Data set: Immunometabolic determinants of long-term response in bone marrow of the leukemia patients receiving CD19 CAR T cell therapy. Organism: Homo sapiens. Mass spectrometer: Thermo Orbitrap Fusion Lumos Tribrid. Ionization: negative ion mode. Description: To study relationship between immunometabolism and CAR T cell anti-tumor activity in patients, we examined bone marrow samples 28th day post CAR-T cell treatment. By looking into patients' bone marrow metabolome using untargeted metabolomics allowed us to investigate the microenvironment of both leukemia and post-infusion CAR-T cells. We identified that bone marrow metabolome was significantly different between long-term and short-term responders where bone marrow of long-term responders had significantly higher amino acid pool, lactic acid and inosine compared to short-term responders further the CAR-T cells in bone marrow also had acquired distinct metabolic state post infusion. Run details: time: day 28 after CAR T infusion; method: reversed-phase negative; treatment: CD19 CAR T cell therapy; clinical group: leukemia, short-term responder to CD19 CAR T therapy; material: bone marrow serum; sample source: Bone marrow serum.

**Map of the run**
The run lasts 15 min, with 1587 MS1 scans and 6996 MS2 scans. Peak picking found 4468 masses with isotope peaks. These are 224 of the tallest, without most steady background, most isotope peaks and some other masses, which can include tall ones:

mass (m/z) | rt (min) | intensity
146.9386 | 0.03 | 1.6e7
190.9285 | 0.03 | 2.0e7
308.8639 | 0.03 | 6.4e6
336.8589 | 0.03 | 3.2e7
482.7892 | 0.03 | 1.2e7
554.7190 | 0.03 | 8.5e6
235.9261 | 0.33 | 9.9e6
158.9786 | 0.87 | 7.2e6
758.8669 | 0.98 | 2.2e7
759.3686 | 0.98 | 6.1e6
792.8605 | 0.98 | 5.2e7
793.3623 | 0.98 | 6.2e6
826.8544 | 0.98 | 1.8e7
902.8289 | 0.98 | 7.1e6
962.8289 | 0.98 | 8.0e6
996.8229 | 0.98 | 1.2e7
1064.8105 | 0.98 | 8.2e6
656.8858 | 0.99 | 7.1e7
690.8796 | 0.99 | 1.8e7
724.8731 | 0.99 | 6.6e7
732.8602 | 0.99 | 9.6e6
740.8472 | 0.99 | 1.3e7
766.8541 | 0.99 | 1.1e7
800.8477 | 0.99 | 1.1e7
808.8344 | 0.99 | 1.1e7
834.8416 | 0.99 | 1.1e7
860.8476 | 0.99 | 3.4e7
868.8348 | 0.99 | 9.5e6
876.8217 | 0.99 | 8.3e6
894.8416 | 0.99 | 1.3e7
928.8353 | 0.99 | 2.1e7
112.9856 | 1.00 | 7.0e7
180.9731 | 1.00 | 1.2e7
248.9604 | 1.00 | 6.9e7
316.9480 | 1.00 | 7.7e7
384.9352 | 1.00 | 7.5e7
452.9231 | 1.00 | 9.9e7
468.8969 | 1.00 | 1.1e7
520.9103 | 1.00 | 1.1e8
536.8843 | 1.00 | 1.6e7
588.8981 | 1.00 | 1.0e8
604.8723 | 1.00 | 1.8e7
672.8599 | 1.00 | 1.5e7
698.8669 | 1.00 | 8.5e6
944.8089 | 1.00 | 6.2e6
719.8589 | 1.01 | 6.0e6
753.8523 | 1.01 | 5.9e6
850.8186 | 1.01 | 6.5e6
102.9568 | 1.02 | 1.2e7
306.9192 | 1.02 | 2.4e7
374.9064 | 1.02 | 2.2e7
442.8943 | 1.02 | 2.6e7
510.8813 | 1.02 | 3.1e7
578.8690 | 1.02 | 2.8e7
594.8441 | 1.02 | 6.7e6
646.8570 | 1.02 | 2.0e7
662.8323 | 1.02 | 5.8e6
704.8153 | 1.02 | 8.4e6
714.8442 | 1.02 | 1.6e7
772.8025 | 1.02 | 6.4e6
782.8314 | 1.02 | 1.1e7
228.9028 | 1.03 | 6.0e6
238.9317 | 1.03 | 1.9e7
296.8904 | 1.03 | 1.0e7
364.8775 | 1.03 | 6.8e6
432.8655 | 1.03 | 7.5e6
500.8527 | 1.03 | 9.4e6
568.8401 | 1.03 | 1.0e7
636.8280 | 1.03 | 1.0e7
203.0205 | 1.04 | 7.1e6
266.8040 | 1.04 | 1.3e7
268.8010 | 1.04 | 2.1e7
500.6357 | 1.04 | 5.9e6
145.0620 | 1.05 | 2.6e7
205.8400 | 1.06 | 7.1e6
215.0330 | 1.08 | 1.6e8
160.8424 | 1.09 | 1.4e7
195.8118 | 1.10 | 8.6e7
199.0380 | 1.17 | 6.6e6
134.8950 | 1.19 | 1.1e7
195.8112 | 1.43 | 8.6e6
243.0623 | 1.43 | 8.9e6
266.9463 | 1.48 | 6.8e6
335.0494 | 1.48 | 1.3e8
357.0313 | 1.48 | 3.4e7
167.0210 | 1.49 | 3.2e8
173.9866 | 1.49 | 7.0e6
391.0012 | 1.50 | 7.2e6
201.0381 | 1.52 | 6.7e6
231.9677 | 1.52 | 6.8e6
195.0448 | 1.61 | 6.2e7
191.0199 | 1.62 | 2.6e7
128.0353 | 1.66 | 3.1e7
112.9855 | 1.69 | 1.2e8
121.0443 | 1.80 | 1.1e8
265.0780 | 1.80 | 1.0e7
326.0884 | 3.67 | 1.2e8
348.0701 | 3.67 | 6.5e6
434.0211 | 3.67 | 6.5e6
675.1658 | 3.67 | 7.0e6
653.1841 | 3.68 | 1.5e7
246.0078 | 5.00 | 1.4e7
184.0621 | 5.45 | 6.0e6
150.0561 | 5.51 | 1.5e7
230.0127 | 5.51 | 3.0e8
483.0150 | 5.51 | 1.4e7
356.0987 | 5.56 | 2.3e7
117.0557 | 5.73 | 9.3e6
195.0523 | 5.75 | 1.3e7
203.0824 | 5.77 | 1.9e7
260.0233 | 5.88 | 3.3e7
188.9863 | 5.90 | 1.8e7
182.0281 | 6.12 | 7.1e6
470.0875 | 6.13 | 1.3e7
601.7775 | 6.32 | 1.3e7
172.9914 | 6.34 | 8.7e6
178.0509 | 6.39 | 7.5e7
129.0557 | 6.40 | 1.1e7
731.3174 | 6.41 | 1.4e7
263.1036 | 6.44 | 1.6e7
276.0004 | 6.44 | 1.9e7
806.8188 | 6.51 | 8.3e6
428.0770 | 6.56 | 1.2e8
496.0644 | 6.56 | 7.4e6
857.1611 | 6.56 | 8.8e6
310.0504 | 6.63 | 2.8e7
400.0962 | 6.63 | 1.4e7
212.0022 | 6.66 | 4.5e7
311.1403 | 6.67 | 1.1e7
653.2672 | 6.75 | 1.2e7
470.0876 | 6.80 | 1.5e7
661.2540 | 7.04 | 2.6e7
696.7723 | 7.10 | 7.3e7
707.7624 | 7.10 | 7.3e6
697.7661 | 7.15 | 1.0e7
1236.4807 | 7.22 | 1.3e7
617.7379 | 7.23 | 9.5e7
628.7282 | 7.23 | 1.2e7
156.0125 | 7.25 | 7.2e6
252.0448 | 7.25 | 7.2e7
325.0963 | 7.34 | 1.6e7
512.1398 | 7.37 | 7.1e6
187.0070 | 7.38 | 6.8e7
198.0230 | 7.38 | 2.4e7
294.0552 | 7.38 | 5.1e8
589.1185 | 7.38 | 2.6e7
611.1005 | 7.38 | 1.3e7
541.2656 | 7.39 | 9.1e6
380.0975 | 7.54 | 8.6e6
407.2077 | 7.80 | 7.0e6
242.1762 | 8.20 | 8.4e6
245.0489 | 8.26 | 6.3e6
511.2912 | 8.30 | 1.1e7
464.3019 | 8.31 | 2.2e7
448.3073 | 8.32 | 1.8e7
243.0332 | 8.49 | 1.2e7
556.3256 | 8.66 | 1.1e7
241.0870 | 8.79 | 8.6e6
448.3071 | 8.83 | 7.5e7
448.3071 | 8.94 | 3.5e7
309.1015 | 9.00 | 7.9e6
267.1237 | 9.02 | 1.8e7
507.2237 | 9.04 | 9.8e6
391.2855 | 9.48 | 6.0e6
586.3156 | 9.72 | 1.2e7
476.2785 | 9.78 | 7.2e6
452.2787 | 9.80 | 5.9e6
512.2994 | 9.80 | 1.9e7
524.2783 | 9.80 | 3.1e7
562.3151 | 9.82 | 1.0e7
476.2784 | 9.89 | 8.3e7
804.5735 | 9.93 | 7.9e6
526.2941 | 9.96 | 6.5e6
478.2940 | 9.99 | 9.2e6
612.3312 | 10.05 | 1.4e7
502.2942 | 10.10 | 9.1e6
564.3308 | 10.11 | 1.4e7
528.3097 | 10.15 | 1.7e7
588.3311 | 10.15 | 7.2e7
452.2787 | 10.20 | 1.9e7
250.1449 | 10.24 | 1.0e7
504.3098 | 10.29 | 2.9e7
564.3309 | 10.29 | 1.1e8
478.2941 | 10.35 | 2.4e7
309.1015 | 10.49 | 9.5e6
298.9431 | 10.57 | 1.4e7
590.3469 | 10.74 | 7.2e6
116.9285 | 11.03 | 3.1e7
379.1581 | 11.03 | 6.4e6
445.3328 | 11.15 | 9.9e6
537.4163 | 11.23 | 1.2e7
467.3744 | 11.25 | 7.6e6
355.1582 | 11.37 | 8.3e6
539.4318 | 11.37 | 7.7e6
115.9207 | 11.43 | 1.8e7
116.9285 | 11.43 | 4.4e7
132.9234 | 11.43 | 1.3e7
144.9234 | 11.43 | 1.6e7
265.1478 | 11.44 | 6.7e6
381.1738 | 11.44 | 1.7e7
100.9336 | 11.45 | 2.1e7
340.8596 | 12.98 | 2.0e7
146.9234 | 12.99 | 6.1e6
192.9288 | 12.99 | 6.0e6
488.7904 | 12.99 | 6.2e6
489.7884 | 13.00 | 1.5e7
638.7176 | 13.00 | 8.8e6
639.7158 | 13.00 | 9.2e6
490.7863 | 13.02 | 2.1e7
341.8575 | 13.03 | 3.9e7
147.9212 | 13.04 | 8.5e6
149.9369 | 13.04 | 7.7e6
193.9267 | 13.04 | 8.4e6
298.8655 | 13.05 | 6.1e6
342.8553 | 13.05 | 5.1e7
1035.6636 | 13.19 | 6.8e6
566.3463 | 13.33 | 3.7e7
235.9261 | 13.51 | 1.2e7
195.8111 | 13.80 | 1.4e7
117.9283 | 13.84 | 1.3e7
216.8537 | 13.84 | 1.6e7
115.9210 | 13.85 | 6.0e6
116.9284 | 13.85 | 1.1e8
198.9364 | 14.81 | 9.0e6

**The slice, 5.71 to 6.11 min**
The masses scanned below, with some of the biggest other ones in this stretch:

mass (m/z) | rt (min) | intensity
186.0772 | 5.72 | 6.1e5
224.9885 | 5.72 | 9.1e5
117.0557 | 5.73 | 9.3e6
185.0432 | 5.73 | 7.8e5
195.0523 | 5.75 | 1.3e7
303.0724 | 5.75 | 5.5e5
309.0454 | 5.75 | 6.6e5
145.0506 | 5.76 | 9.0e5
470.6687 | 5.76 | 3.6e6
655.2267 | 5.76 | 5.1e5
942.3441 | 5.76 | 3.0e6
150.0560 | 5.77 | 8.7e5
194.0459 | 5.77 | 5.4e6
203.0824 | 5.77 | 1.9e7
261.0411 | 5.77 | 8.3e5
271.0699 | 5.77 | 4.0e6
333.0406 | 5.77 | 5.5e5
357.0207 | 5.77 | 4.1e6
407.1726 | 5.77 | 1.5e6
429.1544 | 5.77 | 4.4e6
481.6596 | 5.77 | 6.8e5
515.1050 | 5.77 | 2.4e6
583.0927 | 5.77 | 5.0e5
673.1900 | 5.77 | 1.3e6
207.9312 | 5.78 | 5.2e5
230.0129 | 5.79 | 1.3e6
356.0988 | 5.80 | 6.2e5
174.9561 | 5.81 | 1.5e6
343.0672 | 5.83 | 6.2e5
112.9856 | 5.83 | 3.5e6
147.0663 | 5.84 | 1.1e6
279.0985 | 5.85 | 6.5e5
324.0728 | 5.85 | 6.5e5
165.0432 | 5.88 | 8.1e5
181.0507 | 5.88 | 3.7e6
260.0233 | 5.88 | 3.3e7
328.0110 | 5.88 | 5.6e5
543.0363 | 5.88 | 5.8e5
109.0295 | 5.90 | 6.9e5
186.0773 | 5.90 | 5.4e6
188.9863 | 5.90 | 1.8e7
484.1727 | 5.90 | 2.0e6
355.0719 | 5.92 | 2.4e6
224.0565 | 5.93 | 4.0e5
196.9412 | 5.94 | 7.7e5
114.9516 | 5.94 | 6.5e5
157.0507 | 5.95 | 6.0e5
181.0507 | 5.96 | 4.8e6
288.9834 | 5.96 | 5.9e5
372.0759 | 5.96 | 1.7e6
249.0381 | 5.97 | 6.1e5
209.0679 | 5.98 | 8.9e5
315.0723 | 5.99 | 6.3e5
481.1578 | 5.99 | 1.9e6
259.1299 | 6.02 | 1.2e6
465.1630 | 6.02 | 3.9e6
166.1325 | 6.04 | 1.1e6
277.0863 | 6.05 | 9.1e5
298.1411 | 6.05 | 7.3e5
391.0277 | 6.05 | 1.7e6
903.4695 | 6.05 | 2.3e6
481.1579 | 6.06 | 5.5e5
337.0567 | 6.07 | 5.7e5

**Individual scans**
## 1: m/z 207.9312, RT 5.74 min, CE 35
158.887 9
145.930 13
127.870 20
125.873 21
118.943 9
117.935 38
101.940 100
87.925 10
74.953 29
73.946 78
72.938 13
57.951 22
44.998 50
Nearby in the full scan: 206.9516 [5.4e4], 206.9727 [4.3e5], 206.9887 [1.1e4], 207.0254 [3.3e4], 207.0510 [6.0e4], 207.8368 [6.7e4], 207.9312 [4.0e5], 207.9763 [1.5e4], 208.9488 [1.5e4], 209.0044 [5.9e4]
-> Reads as inorganic or metal-containing ion.

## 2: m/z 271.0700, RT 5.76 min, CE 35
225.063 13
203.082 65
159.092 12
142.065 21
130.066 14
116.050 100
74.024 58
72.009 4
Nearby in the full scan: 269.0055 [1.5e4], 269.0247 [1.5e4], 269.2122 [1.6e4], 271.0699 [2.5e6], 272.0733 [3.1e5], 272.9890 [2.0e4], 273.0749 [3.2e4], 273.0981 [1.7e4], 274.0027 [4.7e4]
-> Composition C12H12N2NaO4-; not identified further. Class: Indoles and derivatives. This ion alone may not settle the call.
Fragment ions:
225.063 = C11H10N2NaO2- (CH2O2 lost)
203.082 = C11H11N2O2- (CHNaO2 lost)
159.092 = C10H11N2-
142.065 = C10H8N-
130.066 = C9H8N-
116.050 = C8H6N-
74.024 = C2H4NO2-
72.009 = C2H2NO2-

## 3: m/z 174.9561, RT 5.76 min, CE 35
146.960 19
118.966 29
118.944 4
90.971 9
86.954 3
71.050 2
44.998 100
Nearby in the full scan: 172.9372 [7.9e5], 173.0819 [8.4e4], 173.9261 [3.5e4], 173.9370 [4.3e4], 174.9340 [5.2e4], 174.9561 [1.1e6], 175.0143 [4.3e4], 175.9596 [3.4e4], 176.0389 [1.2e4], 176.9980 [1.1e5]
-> Reads as inorganic or metal-containing ion.

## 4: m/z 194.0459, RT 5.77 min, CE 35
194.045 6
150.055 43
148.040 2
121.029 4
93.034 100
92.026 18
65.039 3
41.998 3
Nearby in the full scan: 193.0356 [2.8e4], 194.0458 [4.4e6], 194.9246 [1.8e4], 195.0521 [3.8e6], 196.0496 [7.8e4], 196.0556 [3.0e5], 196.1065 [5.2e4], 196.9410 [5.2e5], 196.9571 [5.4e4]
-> [M-H]- of m-Hydroxyhippuric acid (C9H9NO4); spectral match. O=C(O)CNC(=O)c1cccc(O)c1 Alternative with the same formula: Salicyluric acid (O=C(O)CNC(=O)c1ccccc1O).
Fragment ions:
194.045 = C9H8NO4- (precursor)
150.055 = C8H8NO2- (CO2 lost)
148.040 = C8H6NO2- (CH2O2 lost)
121.029 = C7H5O2- (C2H3NO2 lost)
93.034 = C6H5O-
92.026 = C6H4O-•
65.039 = C5H5-
41.998 = CNO-

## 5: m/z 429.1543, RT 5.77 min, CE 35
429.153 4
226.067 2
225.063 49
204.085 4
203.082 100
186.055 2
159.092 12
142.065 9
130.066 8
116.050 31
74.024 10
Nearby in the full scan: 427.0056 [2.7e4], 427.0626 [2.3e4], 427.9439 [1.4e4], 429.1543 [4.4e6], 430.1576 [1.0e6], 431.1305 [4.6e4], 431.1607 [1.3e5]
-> Composition C22H22N4NaO4-; not identified further. This ion alone may not settle the call.
Fragment ions:
429.153 = C22H22N4NaO4- (precursor)
225.063 = C11H10N2NaO2-
203.082 = C11H11N2O2-
159.092 = C10H11N2-
142.065 = C10H8N-
130.066 = C9H8N-
116.050 = C8H6N-
74.024 = C2H4NO2-

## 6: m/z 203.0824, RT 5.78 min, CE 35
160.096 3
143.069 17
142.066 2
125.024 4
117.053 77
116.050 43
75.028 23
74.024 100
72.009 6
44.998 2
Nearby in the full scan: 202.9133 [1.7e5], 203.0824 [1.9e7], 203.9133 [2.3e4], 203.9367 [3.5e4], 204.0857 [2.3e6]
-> Ion C11H11N2O2-, likely [M-H]- of C11H12N2O2; structure open.
Fragment ions:
116.050 = C8H6N- (C3H5NO2 lost)
74.024 = C2H4NO2-
72.009 = C2H2NO2-

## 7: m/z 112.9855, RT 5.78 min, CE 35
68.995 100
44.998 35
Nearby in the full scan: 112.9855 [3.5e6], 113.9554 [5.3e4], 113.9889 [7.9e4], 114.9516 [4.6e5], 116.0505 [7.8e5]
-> Likely Trifluoroacetic acid, O=C(O)C(F)(F)F (C2HF3O2, [M-H]-).
Fragment ions:
68.995 = CF3- (CO2 lost)
Chance of each structure for C2HF3O2 [M-H]-:
Trifluoroacetic acid, O=C(O)C(F)(F)F: 81%
other: 19%

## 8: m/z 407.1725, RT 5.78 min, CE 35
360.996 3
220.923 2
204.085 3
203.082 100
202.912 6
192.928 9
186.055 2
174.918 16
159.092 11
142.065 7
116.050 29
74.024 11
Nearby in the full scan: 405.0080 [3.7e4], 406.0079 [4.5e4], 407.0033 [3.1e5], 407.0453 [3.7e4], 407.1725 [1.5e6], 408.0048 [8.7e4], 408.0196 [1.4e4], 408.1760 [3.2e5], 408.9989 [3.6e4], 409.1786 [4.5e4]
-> Appears at about the same time as scan 6, and the two masses fit one molecule, C11H12N2O2, as [M-H]- there and [2M-H]- here. The ion is then C22H23N4O4-.
Fragment ions:
203.082 = C11H11N2O2-
159.092 = C10H11N2-
142.065 = C10H8N-
116.050 = C8H6N-
74.024 = C2H4NO2-

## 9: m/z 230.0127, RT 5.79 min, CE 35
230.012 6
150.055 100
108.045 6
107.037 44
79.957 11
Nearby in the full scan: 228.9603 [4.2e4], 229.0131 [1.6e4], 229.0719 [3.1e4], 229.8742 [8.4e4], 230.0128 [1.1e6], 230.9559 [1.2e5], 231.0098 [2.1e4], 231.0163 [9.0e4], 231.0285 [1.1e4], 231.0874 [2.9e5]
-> [M-H]- of C8H9NO5S; probably Paracetamol sulfate, CC(=O)Nc1ccc(OS(=O)(=O)O)cc1 or a near isomer.
Fragment ions:
230.012 = C8H8NO5S- (precursor)
150.055 = C8H8NO2- (SO3 lost)
108.045 = C6H6NO-
107.037 = C6H5NO-•
Chance of each structure for C8H9NO5S [M-H]-:
Paracetamol sulfate, CC(=O)Nc1ccc(OS(=O)(=O)O)cc1: 46%
other: 54%

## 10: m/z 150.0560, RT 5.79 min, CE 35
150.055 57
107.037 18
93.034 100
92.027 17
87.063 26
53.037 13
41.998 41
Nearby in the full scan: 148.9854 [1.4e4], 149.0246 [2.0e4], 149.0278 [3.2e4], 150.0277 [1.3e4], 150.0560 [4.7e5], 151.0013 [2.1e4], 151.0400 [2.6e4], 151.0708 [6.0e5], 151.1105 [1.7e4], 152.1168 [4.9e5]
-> Comes out with scan 4, which has this ion among its fragments, so it may be a piece formed before the scan. Going by this scan only: Ion formula probably C8H8NO2-. The call may need more than this one scan.
Fragment ions:
150.055 = C8H8NO2- (precursor)
107.037 = C6H5NO-•
93.034 = C6H5O- (C2H3NO lost)
92.027 = C6H4O-•
41.998 = CNO-

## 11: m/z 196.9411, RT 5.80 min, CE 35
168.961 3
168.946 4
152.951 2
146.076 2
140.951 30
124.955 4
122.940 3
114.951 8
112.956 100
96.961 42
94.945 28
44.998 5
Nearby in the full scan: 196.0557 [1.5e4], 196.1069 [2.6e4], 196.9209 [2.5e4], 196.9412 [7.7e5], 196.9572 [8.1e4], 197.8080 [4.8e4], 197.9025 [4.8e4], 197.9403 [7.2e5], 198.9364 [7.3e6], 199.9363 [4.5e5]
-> Reads as inorganic or metal-containing ion.

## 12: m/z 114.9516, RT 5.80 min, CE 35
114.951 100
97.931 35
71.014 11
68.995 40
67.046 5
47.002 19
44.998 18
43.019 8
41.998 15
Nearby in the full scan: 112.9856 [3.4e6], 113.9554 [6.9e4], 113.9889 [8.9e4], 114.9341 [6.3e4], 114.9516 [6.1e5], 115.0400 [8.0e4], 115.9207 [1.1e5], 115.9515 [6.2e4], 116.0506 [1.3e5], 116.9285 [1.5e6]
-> Formula: undetermined. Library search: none.

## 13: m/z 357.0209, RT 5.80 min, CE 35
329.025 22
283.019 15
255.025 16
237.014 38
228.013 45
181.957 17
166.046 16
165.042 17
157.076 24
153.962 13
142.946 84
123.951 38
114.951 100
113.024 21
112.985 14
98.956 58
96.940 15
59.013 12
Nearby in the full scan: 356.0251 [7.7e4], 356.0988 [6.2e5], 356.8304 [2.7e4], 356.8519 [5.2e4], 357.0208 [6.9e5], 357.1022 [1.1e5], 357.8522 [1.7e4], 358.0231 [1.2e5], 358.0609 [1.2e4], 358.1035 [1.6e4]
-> Reads as inorganic or metal-containing ion.

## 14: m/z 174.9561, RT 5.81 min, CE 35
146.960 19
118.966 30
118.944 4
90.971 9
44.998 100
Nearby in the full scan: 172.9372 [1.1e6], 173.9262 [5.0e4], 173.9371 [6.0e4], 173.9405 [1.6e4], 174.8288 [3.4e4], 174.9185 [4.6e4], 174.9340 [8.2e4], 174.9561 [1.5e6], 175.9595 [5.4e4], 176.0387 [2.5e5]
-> Reads as inorganic or metal-containing ion.

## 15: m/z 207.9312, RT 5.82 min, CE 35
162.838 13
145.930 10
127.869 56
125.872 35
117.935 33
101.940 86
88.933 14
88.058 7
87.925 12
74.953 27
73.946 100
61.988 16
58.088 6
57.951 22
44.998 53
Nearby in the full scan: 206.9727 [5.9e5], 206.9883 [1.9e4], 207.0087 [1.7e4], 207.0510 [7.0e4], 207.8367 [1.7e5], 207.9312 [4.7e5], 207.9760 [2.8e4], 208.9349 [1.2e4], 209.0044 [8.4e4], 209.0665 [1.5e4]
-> Reads as inorganic or metal-containing ion.

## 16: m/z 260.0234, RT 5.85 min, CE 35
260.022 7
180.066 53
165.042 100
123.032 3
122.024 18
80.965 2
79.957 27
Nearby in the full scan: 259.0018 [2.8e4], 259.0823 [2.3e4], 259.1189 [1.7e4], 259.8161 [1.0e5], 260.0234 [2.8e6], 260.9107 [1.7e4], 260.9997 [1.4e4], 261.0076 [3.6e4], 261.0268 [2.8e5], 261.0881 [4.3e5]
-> Composition C9H10NO6S-; not identified further.
Fragment ions:
260.022 = C9H10NO6S- (precursor)
180.066 = C9H10NO3- (SO3 lost)
165.042 = C8H7NO3-•
122.024 = C6H4NO2-

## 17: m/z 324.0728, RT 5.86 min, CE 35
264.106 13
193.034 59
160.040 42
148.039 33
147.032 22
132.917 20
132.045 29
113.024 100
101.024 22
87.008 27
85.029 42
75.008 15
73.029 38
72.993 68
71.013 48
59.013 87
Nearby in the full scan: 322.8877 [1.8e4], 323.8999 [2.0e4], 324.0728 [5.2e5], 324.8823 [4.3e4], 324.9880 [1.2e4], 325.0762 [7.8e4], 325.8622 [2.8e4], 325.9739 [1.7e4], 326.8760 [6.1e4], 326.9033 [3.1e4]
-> Ion C14H14NO8-, likely [M-H]- of C14H15NO8; structure open.
Fragment ions:
193.034 = C6H9O7-
160.040 = C9H6NO2-
148.039 = C8H6NO2-
147.032 = C8H5NO2-•
132.045 = C8H6NO-
113.024 = C5H5O3-
101.024 = C4H5O3-
87.008 = C3H3O3-
85.029 = C4H5O2-
75.008 = C2H3O3-
73.029 = C3H5O2-
72.993 = C2HO3-
71.013 = C3H3O2-
59.013 = C2H3O2-

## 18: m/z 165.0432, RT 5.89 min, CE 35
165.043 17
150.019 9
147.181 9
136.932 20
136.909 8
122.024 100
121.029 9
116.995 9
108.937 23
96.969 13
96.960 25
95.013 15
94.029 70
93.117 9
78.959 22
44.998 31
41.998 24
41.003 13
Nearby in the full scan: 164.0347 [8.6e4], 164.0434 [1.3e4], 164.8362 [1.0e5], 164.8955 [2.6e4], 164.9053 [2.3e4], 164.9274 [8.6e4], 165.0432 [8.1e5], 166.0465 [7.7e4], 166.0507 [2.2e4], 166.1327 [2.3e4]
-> Formula: undetermined. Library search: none.

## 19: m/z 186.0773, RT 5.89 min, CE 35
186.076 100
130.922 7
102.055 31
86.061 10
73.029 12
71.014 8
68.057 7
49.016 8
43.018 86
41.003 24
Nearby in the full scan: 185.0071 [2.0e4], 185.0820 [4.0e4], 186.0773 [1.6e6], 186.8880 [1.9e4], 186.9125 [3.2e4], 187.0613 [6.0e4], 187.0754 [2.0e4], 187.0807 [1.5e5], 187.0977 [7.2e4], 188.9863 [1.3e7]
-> Ion C8H12NO4-, likely [M-H]- of C8H13NO4; structure open.
Fragment ions:
186.076 = C8H12NO4- (precursor)
102.055 = C4H8NO2- (C4H4O2 lost)
86.061 = C4H8NO-
73.029 = C3H5O2-
71.014 = C3H3O2-
43.018 = C2H3O-
41.003 = C2HO-

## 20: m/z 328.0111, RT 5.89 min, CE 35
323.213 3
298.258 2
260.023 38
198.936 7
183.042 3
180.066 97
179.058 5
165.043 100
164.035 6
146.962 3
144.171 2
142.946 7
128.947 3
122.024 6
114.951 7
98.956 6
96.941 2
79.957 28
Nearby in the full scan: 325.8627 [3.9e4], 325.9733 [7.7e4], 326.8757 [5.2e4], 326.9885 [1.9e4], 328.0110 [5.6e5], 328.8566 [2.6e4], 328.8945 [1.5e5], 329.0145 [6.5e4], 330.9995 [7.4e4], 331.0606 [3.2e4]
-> Elutes with scan 16, and together they fit one molecule, C9H11NO6S, as [M-H]- there and [M-H+HCOONa]- here. So this ion is probably C10H11NNaO8S-.
Fragment ions:
180.066 = C9H10NO3-
165.043 = C8H7NO3-•
164.035 = C8H6NO3-
122.024 = C6H4NO2-

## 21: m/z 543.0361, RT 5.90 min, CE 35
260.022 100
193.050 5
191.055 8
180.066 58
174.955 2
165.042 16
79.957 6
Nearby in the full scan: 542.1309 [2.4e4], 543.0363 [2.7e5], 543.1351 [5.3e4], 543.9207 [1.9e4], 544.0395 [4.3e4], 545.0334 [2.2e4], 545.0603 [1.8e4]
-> Comes out with scan 16, and the two masses fit one molecule, C9H11NO6S, as [M-H]- there and [2M+Na-2H]- here. From this scan alone: Ranked ion formulas (unconfirmed): C13H24N2O15PS2-, score 0.48. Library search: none.

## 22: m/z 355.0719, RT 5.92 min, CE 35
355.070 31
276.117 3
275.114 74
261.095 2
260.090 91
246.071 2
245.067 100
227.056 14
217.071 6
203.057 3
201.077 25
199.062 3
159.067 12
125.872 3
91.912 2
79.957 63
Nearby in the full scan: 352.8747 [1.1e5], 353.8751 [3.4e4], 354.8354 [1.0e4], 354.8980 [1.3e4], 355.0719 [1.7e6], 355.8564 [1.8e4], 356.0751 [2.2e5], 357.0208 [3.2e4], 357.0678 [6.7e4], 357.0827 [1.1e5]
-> Ion C13H15N4O6S-, likely [M-H]- of C13H16N4O6S; structure open.
Fragment ions:
355.070 = C13H15N4O6S- (precursor)
275.114 = C13H15N4O3- (SO3 lost)
260.090 = C12H12N4O3-•
245.067 = C11H9N4O3-
227.056 = C11H7N4O2-
201.077 = C10H9N4O-
159.067 = C8H7N4-

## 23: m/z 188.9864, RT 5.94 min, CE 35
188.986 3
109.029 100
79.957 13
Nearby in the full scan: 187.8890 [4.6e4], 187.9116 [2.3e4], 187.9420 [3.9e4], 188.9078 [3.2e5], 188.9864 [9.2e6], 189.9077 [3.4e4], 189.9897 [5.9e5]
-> Ion C6H5O5S-, likely [M-H]- of C6H6O5S; structure open.
Fragment ions:
188.986 = C6H5O5S- (precursor)
109.029 = C6H5O2- (SO3 lost)
Chance of each structure for C6H6O5S [M-H]-:
Pyrocatechol sulfate, O=S(=O)(O)Oc1ccccc1O: 23%
Quinol sulfate, O=S(=O)(O)Oc1ccc(O)cc1: 5%
other: 72%

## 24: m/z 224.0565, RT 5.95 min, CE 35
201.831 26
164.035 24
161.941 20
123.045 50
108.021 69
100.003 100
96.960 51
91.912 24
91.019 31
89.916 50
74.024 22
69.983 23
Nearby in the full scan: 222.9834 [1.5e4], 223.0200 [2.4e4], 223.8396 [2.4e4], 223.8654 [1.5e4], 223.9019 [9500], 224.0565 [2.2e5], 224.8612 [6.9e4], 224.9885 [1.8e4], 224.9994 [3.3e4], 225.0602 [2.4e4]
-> Composition C10H10NO5-; not identified further.
Fragment ions:
164.035 = C8H6NO3- (C2H4O2 lost)
123.045 = C7H7O2-
108.021 = C6H4O2-•
100.003 = C3H2NO3-
74.024 = C2H4NO2-

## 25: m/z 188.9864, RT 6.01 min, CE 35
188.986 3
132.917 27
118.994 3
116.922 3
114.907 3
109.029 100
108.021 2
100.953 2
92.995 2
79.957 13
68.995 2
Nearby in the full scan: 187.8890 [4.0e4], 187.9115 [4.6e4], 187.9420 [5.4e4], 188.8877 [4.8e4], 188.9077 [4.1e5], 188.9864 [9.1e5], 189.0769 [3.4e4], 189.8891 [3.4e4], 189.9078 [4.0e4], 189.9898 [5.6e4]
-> Ion C6H5O5S-, likely [M-H]- of C6H6O5S; structure open. A better scan would help confirm this.
Fragment ions:
188.986 = C6H5O5S- (precursor)
109.029 = C6H5O2- (SO3 lost)
Chance of each structure for C6H6O5S [M-H]-:
Pyrocatechol sulfate, O=S(=O)(O)Oc1ccccc1O: 23%
Quinol sulfate, O=S(=O)(O)Oc1ccc(O)cc1: 11%
resorcinol sulfate, O=S(=O)(O)Oc1cccc(O)c1: 3%
other: 63%

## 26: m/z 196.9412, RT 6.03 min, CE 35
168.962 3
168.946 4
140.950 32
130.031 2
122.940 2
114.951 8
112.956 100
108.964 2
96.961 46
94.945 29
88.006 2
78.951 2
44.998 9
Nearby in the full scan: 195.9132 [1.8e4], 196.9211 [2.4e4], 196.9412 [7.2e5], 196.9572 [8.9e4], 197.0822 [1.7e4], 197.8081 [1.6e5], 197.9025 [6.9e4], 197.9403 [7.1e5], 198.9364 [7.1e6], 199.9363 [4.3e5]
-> Reads as inorganic or metal-containing ion.

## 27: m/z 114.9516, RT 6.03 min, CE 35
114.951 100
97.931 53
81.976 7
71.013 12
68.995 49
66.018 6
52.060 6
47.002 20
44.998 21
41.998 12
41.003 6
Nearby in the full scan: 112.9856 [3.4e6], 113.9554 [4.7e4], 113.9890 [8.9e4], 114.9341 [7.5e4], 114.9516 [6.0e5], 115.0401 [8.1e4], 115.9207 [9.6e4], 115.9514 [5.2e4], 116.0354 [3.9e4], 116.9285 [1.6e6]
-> Formula: undetermined. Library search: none.

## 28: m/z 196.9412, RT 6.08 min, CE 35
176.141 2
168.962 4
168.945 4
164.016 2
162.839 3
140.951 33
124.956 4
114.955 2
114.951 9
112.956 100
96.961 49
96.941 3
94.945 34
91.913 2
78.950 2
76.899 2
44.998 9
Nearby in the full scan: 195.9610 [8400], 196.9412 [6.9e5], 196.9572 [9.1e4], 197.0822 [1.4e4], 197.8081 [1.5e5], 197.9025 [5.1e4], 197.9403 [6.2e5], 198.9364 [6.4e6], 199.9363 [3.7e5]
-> Reads as inorganic or metal-containing ion.

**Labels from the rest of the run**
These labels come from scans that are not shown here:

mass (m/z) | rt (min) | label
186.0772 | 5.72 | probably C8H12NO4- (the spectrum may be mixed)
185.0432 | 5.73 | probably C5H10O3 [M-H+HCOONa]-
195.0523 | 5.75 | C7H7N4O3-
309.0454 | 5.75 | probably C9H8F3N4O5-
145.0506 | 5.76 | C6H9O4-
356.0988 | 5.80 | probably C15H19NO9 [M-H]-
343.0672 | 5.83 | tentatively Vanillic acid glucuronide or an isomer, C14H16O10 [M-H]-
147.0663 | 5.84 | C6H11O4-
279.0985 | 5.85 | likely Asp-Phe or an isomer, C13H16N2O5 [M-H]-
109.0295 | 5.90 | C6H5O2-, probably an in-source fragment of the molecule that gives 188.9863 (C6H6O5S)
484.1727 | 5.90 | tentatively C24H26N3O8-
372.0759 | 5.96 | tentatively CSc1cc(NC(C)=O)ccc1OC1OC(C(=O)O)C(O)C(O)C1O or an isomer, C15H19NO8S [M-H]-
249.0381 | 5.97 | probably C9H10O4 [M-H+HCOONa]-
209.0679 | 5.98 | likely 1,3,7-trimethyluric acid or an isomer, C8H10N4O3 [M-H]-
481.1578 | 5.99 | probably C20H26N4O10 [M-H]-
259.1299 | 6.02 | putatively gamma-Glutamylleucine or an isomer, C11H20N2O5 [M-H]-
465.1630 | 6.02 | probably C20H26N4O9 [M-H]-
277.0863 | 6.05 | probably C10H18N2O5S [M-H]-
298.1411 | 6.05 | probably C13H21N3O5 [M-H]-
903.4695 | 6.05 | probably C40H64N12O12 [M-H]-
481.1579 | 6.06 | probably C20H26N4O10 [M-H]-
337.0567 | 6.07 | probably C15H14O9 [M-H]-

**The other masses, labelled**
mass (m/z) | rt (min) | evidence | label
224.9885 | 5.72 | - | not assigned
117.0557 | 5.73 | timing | probably [M-H]- of the molecule that gives 185.0432 (C5H10O3)
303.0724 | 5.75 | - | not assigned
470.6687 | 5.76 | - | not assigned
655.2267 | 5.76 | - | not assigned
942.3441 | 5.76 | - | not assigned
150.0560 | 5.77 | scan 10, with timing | C8H8NO2-, probably an in-source fragment of the molecule that gives 194.0459 (putatively m-Hydroxyhippuric acid or an isomer)
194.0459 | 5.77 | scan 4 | putatively m-Hydroxyhippuric acid or an isomer, C9H9NO4 [M-H]-
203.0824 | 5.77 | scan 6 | probably C11H12N2O2 [M-H]-
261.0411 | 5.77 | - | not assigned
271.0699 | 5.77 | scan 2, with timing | probably [M-H+HCOONa]- of the molecule that gives 203.0824 (C11H12N2O2)
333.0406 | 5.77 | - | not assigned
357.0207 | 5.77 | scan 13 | probably an inorganic or metal-containing ion
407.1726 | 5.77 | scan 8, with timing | probably [2M-H]- of the molecule that gives 203.0824 (C11H12N2O2)
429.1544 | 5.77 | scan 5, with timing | probably [2M+Na-2H]- of the molecule that gives 203.0824 (C11H12N2O2)
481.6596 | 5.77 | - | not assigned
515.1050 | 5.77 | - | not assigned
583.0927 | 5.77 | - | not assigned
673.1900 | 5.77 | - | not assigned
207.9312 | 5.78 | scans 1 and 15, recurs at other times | probably an inorganic or metal-containing ion (perhaps background, or a peak's tail)
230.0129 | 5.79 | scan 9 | likely Paracetamol sulfate or an isomer, C8H9NO5S [M-H]-
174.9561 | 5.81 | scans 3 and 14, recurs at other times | probably an inorganic or metal-containing ion (perhaps background, or a peak's tail)
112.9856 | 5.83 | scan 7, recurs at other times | likely Trifluoroacetic acid, C2HF3O2 [M-H]-, usually a lab contaminant (perhaps background, or a peak's tail)
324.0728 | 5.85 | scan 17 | probably C14H15NO8 [M-H]-
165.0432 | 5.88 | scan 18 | not assigned
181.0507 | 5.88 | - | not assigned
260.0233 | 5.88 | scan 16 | C9H10NO6S-, which with 328.0110 and 543.0363 fits [M-H]- of C9H11NO6S
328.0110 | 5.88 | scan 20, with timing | probably [M-H+HCOONa]- of the molecule that gives 260.0233 (C9H11NO6S)
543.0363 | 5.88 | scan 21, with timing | probably [2M+Na-2H]- of the molecule that gives 260.0233 (C9H11NO6S)
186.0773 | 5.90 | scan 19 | probably C8H13NO4 [M-H]-
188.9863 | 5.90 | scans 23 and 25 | probably C6H6O5S [M-H]-
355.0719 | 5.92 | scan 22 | probably C13H16N4O6S [M-H]-
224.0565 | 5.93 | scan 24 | C10H10NO5-
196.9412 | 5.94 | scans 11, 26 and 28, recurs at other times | probably an inorganic or metal-containing ion (perhaps background, or a peak's tail)
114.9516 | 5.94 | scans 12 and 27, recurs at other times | not assigned (perhaps background, or a peak's tail)
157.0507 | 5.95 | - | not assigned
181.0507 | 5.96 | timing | probably [M-H]- of the molecule that gives 249.0381 (C9H10O4)
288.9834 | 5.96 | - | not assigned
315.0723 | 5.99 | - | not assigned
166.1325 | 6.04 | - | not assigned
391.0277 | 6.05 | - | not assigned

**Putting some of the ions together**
- At 5.73 min, 2 masses probably come from one molecule, C5H10O3: 185.0432 [M-H+HCOONa]- and 117.0557 [M-H]-.
- At 5.77 min, 2 masses probably come from one molecule, putatively m-Hydroxyhippuric acid or an isomer (C9H9NO4): 194.0459 [M-H]- and 150.0560 fragment.
- At 5.77 min, 4 masses probably come from one molecule, C11H12N2O2: 203.0824 [M-H]-, 271.0699 [M-H+HCOONa]-, 407.1726 [2M-H]- and 429.1544 [2M+Na-2H]-.
- At 5.88 min, 3 masses probably come from one molecule, C9H11NO6S: 260.0233 [M-H]-, 328.0110 [M-H+HCOONa]- and 543.0363 [2M+Na-2H]-.
- At 5.90 min, 2 masses probably come from one molecule, C6H6O5S: 188.9863 [M-H]- and 109.0295 fragment.
- At 5.97 min, 2 masses probably come from one molecule, C9H10O4: 249.0381 [M-H+HCOONa]- and 181.0507 [M-H]-.